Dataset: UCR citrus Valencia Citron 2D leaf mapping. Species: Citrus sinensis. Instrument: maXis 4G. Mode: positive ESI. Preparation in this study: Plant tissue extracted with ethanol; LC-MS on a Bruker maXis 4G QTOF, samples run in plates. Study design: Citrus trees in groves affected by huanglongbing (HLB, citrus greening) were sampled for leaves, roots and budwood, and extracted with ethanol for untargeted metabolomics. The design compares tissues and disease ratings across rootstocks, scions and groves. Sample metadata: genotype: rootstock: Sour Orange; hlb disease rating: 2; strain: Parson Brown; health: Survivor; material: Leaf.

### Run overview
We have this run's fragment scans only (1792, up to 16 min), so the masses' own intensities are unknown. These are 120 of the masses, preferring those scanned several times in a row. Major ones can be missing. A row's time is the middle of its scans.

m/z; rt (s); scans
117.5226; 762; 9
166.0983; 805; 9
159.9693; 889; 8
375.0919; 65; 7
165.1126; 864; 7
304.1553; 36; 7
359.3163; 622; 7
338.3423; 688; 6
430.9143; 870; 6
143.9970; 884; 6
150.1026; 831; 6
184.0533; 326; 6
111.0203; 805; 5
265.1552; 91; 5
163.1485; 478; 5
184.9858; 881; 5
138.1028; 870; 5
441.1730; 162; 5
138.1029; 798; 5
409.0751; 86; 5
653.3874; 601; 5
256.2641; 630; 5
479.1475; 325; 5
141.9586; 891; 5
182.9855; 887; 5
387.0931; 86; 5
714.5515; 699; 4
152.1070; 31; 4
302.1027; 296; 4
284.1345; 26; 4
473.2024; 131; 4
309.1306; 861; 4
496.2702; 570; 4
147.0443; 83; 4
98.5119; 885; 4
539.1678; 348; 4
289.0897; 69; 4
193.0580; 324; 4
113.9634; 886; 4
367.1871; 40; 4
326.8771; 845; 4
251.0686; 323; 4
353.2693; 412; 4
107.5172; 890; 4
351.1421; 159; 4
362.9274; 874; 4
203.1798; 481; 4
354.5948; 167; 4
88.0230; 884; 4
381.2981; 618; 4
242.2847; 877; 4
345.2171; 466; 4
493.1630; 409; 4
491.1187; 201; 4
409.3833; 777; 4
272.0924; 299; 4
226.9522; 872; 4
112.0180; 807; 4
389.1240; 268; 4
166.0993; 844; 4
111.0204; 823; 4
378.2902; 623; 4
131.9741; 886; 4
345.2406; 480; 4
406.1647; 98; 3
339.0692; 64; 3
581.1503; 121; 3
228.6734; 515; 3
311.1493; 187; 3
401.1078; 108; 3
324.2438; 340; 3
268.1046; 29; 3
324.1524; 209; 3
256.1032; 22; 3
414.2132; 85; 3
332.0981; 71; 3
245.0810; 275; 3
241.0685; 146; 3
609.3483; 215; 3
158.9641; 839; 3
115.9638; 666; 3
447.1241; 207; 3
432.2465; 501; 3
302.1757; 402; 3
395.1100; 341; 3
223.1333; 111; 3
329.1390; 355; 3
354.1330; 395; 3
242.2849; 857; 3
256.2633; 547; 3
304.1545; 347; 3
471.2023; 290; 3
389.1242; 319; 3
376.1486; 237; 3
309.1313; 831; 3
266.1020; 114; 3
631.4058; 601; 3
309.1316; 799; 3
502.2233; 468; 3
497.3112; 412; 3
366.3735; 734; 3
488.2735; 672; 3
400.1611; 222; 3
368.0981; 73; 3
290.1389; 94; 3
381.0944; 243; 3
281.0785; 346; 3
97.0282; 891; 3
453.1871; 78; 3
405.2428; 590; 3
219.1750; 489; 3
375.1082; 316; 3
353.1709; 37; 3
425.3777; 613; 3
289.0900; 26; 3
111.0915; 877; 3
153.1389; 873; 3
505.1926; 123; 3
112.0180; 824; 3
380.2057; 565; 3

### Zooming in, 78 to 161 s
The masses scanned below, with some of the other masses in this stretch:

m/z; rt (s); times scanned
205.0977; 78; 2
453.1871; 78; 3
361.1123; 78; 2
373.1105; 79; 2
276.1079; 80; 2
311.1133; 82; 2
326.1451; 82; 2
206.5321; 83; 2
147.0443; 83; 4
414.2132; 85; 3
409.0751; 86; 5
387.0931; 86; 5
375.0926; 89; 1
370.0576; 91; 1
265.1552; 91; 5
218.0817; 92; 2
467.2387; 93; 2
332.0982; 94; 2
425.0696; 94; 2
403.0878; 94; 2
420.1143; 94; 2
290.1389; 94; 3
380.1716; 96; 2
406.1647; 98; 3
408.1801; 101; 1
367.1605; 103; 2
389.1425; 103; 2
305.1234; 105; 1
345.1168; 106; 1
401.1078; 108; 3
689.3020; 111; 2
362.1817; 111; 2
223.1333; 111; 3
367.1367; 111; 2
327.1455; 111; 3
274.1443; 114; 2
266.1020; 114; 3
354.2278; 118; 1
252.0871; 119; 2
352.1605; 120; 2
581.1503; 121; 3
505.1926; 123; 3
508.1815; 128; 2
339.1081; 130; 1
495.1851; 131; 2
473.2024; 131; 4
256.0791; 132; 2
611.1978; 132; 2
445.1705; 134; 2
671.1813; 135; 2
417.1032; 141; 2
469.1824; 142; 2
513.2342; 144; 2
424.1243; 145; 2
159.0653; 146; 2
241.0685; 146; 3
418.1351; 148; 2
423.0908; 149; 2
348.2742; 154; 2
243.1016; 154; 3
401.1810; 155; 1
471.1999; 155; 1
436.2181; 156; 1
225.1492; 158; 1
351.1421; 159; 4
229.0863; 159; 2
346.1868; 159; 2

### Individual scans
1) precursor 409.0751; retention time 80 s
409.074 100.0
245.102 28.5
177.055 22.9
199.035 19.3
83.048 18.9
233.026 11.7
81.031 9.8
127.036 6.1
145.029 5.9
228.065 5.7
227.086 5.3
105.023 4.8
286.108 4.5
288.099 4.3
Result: Composition C16H18NaO11+; not identified further. A better scan would help confirm this.
Peaks:
81.031 C3H6NaO+
83.048 C3H8NaO+
127.036 C4H8NaO3+
145.029 C9H5O2+
177.055 C10H9O3+
199.035 C10H8NaO3+
233.026 C6H10NaO8+
409.074 C16H18NaO11+ (precursor)

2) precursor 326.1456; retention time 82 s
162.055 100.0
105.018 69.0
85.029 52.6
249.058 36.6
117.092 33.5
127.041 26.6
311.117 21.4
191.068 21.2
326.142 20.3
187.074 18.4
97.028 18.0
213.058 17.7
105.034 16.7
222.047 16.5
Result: Tentative composition C12H24NO9+. A better scan would help confirm this.
Peaks:
85.029 C4H5O2+
97.028 C5H5O2+
105.018 C3H5O4+
105.034 C7H5O+
117.092 C6H13O2+
162.055 C9H8NO2+
213.058 C6H13O8+
249.058 C9H13O8+
326.142 C12H24NO9+ (precursor)

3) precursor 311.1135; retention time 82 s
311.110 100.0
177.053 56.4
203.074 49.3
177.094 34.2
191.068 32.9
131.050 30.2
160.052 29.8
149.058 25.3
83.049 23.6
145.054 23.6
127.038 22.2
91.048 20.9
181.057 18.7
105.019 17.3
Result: Tentative composition C15H19O7+. A better scan would help confirm this.

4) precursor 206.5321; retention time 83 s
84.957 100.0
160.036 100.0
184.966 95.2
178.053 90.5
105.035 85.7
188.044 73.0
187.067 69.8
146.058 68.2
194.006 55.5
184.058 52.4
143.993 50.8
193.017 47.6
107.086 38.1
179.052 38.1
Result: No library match. Formula: undetermined.

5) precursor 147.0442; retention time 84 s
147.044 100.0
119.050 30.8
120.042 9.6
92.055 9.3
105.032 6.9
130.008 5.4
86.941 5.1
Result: Composition C9H7O2+; not identified further.

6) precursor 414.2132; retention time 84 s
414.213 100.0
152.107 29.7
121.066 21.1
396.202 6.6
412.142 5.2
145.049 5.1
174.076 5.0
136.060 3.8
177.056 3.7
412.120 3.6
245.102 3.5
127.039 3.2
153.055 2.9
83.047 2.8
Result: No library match. Formula: undetermined. Mass differences fit H2O to 396.202.

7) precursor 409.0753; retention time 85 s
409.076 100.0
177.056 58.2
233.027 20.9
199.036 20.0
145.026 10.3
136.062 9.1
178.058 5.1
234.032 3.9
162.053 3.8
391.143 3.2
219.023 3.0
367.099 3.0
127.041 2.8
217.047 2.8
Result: [M+Na]+ of C16H18O11, probably O-Feruloylgalactaric acid, COc1cc(C=CC(=O)OC(C(=O)O)C(O)C(O)C(O)C(=O)O)ccc1O. Class: Organooxygen compounds.
Peaks:
145.026 C7H6NaO2+
177.056 C10H9O3+ feruloyl acylium
199.036 C10H8NaO3+
217.047 C10H10NaO4+
409.076 C16H18NaO11+ (precursor)
Candidates for C16H18O11 [M+Na]+, with the chance of each:
80% O-Feruloylgalactaric acid, COc1cc(C=CC(=O)OC(C(=O)O)C(O)C(O)C(O)C(=O)O)ccc1O
20% something else

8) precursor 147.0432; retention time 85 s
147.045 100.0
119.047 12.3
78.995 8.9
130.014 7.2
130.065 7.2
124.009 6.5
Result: Tentative composition C9H7O2+. A better scan would help confirm this.

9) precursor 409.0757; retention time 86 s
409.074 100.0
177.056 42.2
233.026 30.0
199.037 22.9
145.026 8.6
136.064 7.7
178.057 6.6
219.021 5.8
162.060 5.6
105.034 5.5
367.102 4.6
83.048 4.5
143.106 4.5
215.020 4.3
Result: [M+Na]+ of C16H18O11, probably O-Feruloylgalactaric acid, COc1cc(C=CC(=O)OC(C(=O)O)C(O)C(O)C(O)C(=O)O)ccc1O. A better scan would help confirm this.
Peaks:
83.048 C5H7O+
105.034 C7H5O+
143.106 C8H15O2+
145.026 C7H6NaO2+
177.056 C10H9O3+ feruloyl acylium
215.020 C8H7O7+
233.026 C6H10NaO8+
409.074 C16H18NaO11+ (precursor)
Candidates for C16H18O11 [M+Na]+, with the chance of each:
80% O-Feruloylgalactaric acid, COc1cc(C=CC(=O)OC(C(=O)O)C(O)C(O)C(O)C(=O)O)ccc1O
20% something else

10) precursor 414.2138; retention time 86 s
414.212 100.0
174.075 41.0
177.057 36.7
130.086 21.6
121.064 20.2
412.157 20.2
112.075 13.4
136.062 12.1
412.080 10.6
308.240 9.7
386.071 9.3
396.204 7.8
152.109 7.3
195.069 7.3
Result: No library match. Formula: undetermined. Mass differences fit H2O to 396.204.

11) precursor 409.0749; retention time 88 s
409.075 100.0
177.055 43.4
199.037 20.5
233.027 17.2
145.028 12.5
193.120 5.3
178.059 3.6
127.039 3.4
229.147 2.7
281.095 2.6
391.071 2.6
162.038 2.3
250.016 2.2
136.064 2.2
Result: Tentatively O-Feruloylgalactaric acid, COc1cc(C=CC(=O)OC(C(=O)O)C(O)C(O)C(O)C(=O)O)ccc1O (C16H18O11, [M+Na]+).
Peaks:
127.039 C6H7O3+
145.028 C9H5O2+
177.055 C10H9O3+
409.075 C16H18NaO11+ (precursor)
Candidates for C16H18O11 [M+Na]+, with the chance of each:
65% O-Feruloylgalactaric acid, COc1cc(C=CC(=O)OC(C(=O)O)C(O)C(O)C(O)C(=O)O)ccc1O
35% something else

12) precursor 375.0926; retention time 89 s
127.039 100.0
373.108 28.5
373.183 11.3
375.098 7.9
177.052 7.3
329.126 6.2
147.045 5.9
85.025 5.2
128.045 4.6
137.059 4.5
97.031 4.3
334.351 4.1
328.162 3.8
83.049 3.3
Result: Likely formula C15H18O11 ([M+H]+, ion C15H19O11+).
Peaks:
127.039 C6H7O3+
137.059 C8H9O2+
147.045 C9H7O2+
Candidates for C15H18O11 [M+H]+, with the chance of each:
15% Cc1occc(=O)c1OC1OC(COC(=O)CC(=O)O)C(O)C(O)C1O (in silico)
85% something else

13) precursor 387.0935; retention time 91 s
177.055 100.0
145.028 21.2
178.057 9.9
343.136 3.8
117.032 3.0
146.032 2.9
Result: Elutes with scan 7, and together they fit one molecule, C16H18O11, as [M+Na]+ there and [M+H]+ here. Tentatively O-Feruloylgalactaric acid, COc1cc(C=CC(=O)OC(C(=O)O)C(O)C(O)C(O)C(=O)O)ccc1O (C16H18O11, [M+H]+).
Peaks:
145.028 C9H5O2+
177.055 C10H9O3+
Candidates for C16H18O11 [M+H]+, with the chance of each:
50% O-Feruloylgalactaric acid, COc1cc(C=CC(=O)OC(C(=O)O)C(O)C(O)C(O)C(=O)O)ccc1O
50% something else

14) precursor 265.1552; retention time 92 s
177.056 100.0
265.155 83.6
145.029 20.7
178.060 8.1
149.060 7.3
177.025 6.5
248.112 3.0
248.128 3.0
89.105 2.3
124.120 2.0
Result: [M+H]+ of C14H20N2O3, probably Feruloylputrescine, COc1cc(C=CC(=O)NCCCCN)ccc1O. A better scan would help confirm this.
Peaks:
145.029 C9H5O2+
149.060 C9H9O2+ from *C=Cc1ccc(O)c(OC)c1
177.056 C10H9O3+ feruloyl acylium
265.155 C14H21N2O3+ (precursor)
Candidates for C14H20N2O3 [M+H]+, with the chance of each:
74% Feruloylputrescine, COc1cc(C=CC(=O)NCCCCN)ccc1O
26% something else

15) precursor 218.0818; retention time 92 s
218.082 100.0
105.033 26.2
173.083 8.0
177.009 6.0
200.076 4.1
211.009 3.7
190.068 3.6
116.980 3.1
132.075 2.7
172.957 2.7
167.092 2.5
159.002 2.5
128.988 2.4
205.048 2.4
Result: Tentative composition C12H12NO3+.
Peaks:
105.033 C7H5O+
218.082 C12H12NO3+ (precursor)
Candidates for C12H11NO3 [M+H]+, with the chance of each:
15% 4-(ethoxymethylene)-2-phenyloxazol-5-one, CCOC=C1N=C(c2ccccc2)OC1=O
85% something else

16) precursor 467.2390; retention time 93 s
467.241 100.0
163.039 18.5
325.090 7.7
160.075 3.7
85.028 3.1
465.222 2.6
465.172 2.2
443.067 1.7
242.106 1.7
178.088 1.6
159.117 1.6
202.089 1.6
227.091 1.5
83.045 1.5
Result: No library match. Tentative formulas, best first: C23H35N2O8+, score 0.12. Small ions: 159.117 C12H15+, 85.028 C4H5O2+.

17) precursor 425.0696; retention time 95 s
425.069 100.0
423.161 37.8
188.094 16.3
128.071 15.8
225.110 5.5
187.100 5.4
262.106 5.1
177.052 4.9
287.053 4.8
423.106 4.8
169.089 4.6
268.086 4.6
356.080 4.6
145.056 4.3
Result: Composition C16H18NaO12+; not identified further. This ion alone may not settle the call.

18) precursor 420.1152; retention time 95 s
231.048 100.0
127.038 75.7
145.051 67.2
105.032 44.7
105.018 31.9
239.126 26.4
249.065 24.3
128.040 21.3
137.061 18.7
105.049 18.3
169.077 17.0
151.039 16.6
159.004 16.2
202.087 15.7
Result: Tentative composition C16H22NO12+. A better scan would help confirm this.
Peaks:
105.018 C3H5O4+
127.038 C6H7O3+
151.039 C8H7O3+
202.087 C12H12NO2+
231.048 C9H11O7+
239.126 C13H19O4+

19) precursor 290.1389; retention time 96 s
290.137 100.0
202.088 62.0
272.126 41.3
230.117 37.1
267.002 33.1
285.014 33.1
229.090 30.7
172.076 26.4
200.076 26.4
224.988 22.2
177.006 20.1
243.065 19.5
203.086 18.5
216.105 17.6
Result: Likely formula C16H19NO4 ([M+H]+, ion C16H20NO4+). Much of the strong signal is not assigned to this ion.

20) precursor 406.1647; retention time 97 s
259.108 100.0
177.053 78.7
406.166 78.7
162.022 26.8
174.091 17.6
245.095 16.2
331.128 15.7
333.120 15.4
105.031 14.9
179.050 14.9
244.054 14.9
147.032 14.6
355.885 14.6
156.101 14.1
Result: Tentative composition C24H24NO5+. A better scan would help confirm this. Much of the strong signal is not assigned to this ion.

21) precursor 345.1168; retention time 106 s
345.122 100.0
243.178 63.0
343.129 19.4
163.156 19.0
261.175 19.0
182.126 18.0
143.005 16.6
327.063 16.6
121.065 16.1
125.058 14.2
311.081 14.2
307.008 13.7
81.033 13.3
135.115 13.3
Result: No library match. Formula: undetermined. Small ions: 163.156 C6H19N4O+.

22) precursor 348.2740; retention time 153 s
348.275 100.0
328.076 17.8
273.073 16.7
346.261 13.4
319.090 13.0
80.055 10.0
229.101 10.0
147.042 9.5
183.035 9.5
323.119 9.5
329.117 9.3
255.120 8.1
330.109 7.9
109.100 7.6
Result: Tentative composition C18H38NO5+. The call may need more than this one scan.

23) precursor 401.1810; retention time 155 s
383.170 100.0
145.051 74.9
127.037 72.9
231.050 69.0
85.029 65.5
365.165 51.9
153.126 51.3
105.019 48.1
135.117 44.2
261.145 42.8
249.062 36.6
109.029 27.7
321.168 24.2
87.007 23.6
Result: Tentative composition C19H29O9+.
Peaks:
85.029 C4H5O2+
87.007 C3H3O3+
105.019 C3H5O4+
109.029 C6H5O2+
135.117 C10H15+
145.051 C6H9O4+
153.126 C10H17O+
231.050 C9H11O7+
249.062 C9H13O8+
321.168 C18H25O5+ (CH4O4 lost)
383.170 C19H27O8+ (H2O lost)

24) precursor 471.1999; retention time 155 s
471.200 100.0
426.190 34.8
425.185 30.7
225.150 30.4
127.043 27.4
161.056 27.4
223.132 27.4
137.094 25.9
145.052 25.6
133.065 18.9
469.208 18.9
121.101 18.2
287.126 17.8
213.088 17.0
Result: Composition C26H31O8+; not identified further. A better scan would help confirm this. Much of the strong signal is not assigned to this ion.

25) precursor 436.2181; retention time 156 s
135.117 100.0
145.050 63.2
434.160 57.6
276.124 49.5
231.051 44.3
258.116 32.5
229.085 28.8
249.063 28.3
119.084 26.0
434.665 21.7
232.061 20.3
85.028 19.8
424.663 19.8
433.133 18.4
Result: Tentative composition C19H34NO10+.
Peaks:
85.028 C4H5O2+
135.117 C10H15+
145.050 C6H9O4+
229.085 C14H13O3+
231.051 C9H11O7+
232.061 C12H10NO4+
258.116 C8H20NO8+

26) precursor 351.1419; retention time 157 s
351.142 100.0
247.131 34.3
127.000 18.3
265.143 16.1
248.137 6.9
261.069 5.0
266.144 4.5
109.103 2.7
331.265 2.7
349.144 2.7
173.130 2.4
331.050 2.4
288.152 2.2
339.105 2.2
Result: Likely formula C16H24O7 ([M+Na]+, ion C16H24NaO7+).
Peaks:
127.000 C3H4NaO4+
351.142 C16H24NaO7+ (precursor)

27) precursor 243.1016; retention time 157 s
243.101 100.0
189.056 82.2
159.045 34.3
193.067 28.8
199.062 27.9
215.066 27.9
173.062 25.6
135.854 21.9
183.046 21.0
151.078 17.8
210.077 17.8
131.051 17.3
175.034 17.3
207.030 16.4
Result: Tentative composition C15H15O3+. Much of the strong signal is not assigned to this ion.

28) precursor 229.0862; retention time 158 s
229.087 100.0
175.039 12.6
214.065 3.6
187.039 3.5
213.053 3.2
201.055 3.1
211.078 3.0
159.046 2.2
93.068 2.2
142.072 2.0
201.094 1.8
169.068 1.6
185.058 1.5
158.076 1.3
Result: Likely formula C14H12O3 ([M+H]+, ion C14H13O3+). A better scan would help confirm this.
Peaks:
175.039 C10H7O3+ (C4H6 lost)
185.058 C12H9O2+ (C2H4O lost)
187.039 C11H7O3+ (C3H6 lost)
201.055 C12H9O3+ (C2H4 lost)
213.053 C13H9O3+ (CH4 lost)
229.087 C14H13O3+ (precursor)
Candidates for C14H12O3 [M+H]+, with the chance of each:
8% Seselin, CC1(C)C=Cc2c(ccc3ccc(=O)oc23)O1
7% angenomalin, C=C(C)C1Cc2c(ccc3ccc(=O)oc23)O1
85% something else

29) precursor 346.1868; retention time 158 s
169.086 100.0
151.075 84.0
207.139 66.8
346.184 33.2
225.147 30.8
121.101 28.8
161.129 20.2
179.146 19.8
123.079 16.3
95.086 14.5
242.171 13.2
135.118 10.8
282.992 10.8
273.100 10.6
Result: Elutes with scan 26, and the two masses fit one molecule, C16H24O7, as [M+Na]+ there and [M+NH4]+ here. So this ion is probably C16H28NO7+.
Peaks:
95.086 C7H11+
121.101 C9H13+
123.079 C8H11O+
135.118 C10H15+
151.075 C9H11O2+
169.086 C9H13O3+
207.139 C13H19O2+
225.147 C13H21O3+
346.184 C16H28NO7+ (precursor)

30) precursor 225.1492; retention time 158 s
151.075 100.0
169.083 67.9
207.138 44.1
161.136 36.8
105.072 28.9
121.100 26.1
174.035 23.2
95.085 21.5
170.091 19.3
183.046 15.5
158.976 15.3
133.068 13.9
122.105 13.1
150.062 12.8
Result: Composition C13H21O3+; not identified further. A better scan would help confirm this. Much of the strong signal is not assigned to this ion.

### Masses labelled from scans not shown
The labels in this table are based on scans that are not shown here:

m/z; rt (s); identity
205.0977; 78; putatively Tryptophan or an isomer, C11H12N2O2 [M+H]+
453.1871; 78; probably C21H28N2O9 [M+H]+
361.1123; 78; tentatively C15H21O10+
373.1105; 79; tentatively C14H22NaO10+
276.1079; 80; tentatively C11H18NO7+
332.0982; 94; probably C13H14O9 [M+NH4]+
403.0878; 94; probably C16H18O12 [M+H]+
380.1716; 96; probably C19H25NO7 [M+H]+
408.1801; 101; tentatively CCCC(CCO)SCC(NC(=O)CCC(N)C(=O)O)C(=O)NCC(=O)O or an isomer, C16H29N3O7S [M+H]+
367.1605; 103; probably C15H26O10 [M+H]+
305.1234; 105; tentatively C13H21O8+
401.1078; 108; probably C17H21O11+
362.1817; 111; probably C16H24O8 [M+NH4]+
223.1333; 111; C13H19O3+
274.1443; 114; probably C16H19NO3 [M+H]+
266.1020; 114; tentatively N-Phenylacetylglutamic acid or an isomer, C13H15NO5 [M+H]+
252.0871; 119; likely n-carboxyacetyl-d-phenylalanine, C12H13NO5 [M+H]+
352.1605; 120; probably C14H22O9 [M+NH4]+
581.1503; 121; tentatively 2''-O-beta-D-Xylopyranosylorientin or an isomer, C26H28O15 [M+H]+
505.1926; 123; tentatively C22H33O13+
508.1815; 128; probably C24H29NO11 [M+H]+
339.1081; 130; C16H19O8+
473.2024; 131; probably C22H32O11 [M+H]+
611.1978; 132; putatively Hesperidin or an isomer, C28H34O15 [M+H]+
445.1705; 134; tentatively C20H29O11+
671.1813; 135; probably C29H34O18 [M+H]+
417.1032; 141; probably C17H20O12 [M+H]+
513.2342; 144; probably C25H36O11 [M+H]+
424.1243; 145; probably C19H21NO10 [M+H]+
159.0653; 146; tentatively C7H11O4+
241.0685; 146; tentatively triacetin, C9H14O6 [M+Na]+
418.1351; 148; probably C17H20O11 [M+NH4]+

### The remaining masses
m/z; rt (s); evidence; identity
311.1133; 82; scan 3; tentatively C15H19O7+
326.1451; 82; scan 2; tentatively C12H24NO9+
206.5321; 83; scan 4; unlabelled
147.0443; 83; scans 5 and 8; probably C9H7O2+
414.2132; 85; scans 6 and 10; unlabelled
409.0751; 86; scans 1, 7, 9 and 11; likely O-Feruloylgalactaric acid, C16H18O11 [M+Na]+
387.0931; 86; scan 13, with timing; probably [M+H]+ of the molecule that gives 409.0751 (likely O-Feruloylgalactaric acid)
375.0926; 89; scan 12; probably C15H18O11 [M+H]+
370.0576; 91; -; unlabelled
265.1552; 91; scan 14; likely Feruloylputrescine, C14H20N2O3 [M+H]+
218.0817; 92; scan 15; tentatively C12H12NO3+
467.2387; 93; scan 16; unlabelled
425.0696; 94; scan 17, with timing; probably [M+Na]+ of the molecule that gives 403.0878 (C16H18O12)
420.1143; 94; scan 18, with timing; probably [M+NH4]+ of the molecule that gives 403.0878 (C16H18O12)
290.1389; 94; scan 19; probably C16H19NO4 [M+H]+ (the spectrum may be mixed)
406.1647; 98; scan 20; tentatively C24H24NO5+ (the spectrum may be mixed)
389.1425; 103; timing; probably [M+Na]+ of the molecule that gives 367.1605 (C15H26O10)
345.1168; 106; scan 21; unlabelled
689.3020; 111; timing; probably [2M+H]+ of the molecule that gives 362.1817 (C16H24O8)
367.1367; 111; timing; probably [M+Na]+ of the molecule that gives 362.1817 (C16H24O8)
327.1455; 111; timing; probably [M+H-H2O]+ of the molecule that gives 362.1817 (C16H24O8)
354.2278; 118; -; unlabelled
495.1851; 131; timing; probably [M+Na]+ of the molecule that gives 473.2024 (C22H32O11)
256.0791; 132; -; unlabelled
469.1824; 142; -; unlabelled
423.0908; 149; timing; probably [M+Na]+ of the molecule that gives 418.1351 (C17H20O11)
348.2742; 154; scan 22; tentatively C18H38NO5+
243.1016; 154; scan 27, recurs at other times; tentatively C15H15O3+ (the spectrum may be mixed) (perhaps background, or a peak's tail)
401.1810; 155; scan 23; tentatively C19H29O9+
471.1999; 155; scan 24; probably C26H31O8+ (the spectrum may be mixed)
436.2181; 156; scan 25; tentatively C19H34NO10+
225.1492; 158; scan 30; probably C13H21O3+ (the spectrum may be mixed)
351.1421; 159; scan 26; probably C16H24O7 [M+Na]+
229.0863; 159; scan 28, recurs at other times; probably C14H12O3 [M+H]+ (perhaps background, or a peak's tail)
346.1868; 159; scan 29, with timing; probably [M+NH4]+ of the molecule that gives 351.1421 (C16H24O7)

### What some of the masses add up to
- At 86 s, 2 masses probably come from one molecule, likely O-Feruloylgalactaric acid (C16H18O11): 409.0751 [M+Na]+ and 387.0931 [M+H]+.
- At 94 s, 3 masses probably come from one molecule, C16H18O12: 403.0878 [M+H]+, 425.0696 [M+Na]+ and 420.1143 [M+NH4]+.
- At 103 s, 2 masses probably come from one molecule, C15H26O10: 367.1605 [M+H]+ and 389.1425 [M+Na]+.
- At 111 s, 4 masses probably come from one molecule, C16H24O8: 362.1817 [M+NH4]+, 367.1367 [M+Na]+, 327.1455 [M+H-H2O]+ and 689.3020 [2M+H]+.
- At 131 s, 2 masses probably come from one molecule, C22H32O11: 473.2024 [M+H]+ and 495.1851 [M+Na]+.
- At 148 s, 2 masses probably come from one molecule, C17H20O11: 418.1351 [M+NH4]+ and 423.0908 [M+Na]+.
- At 159 s, 2 masses probably come from one molecule, C16H24O7: 351.1421 [M+Na]+ and 346.1868 [M+NH4]+.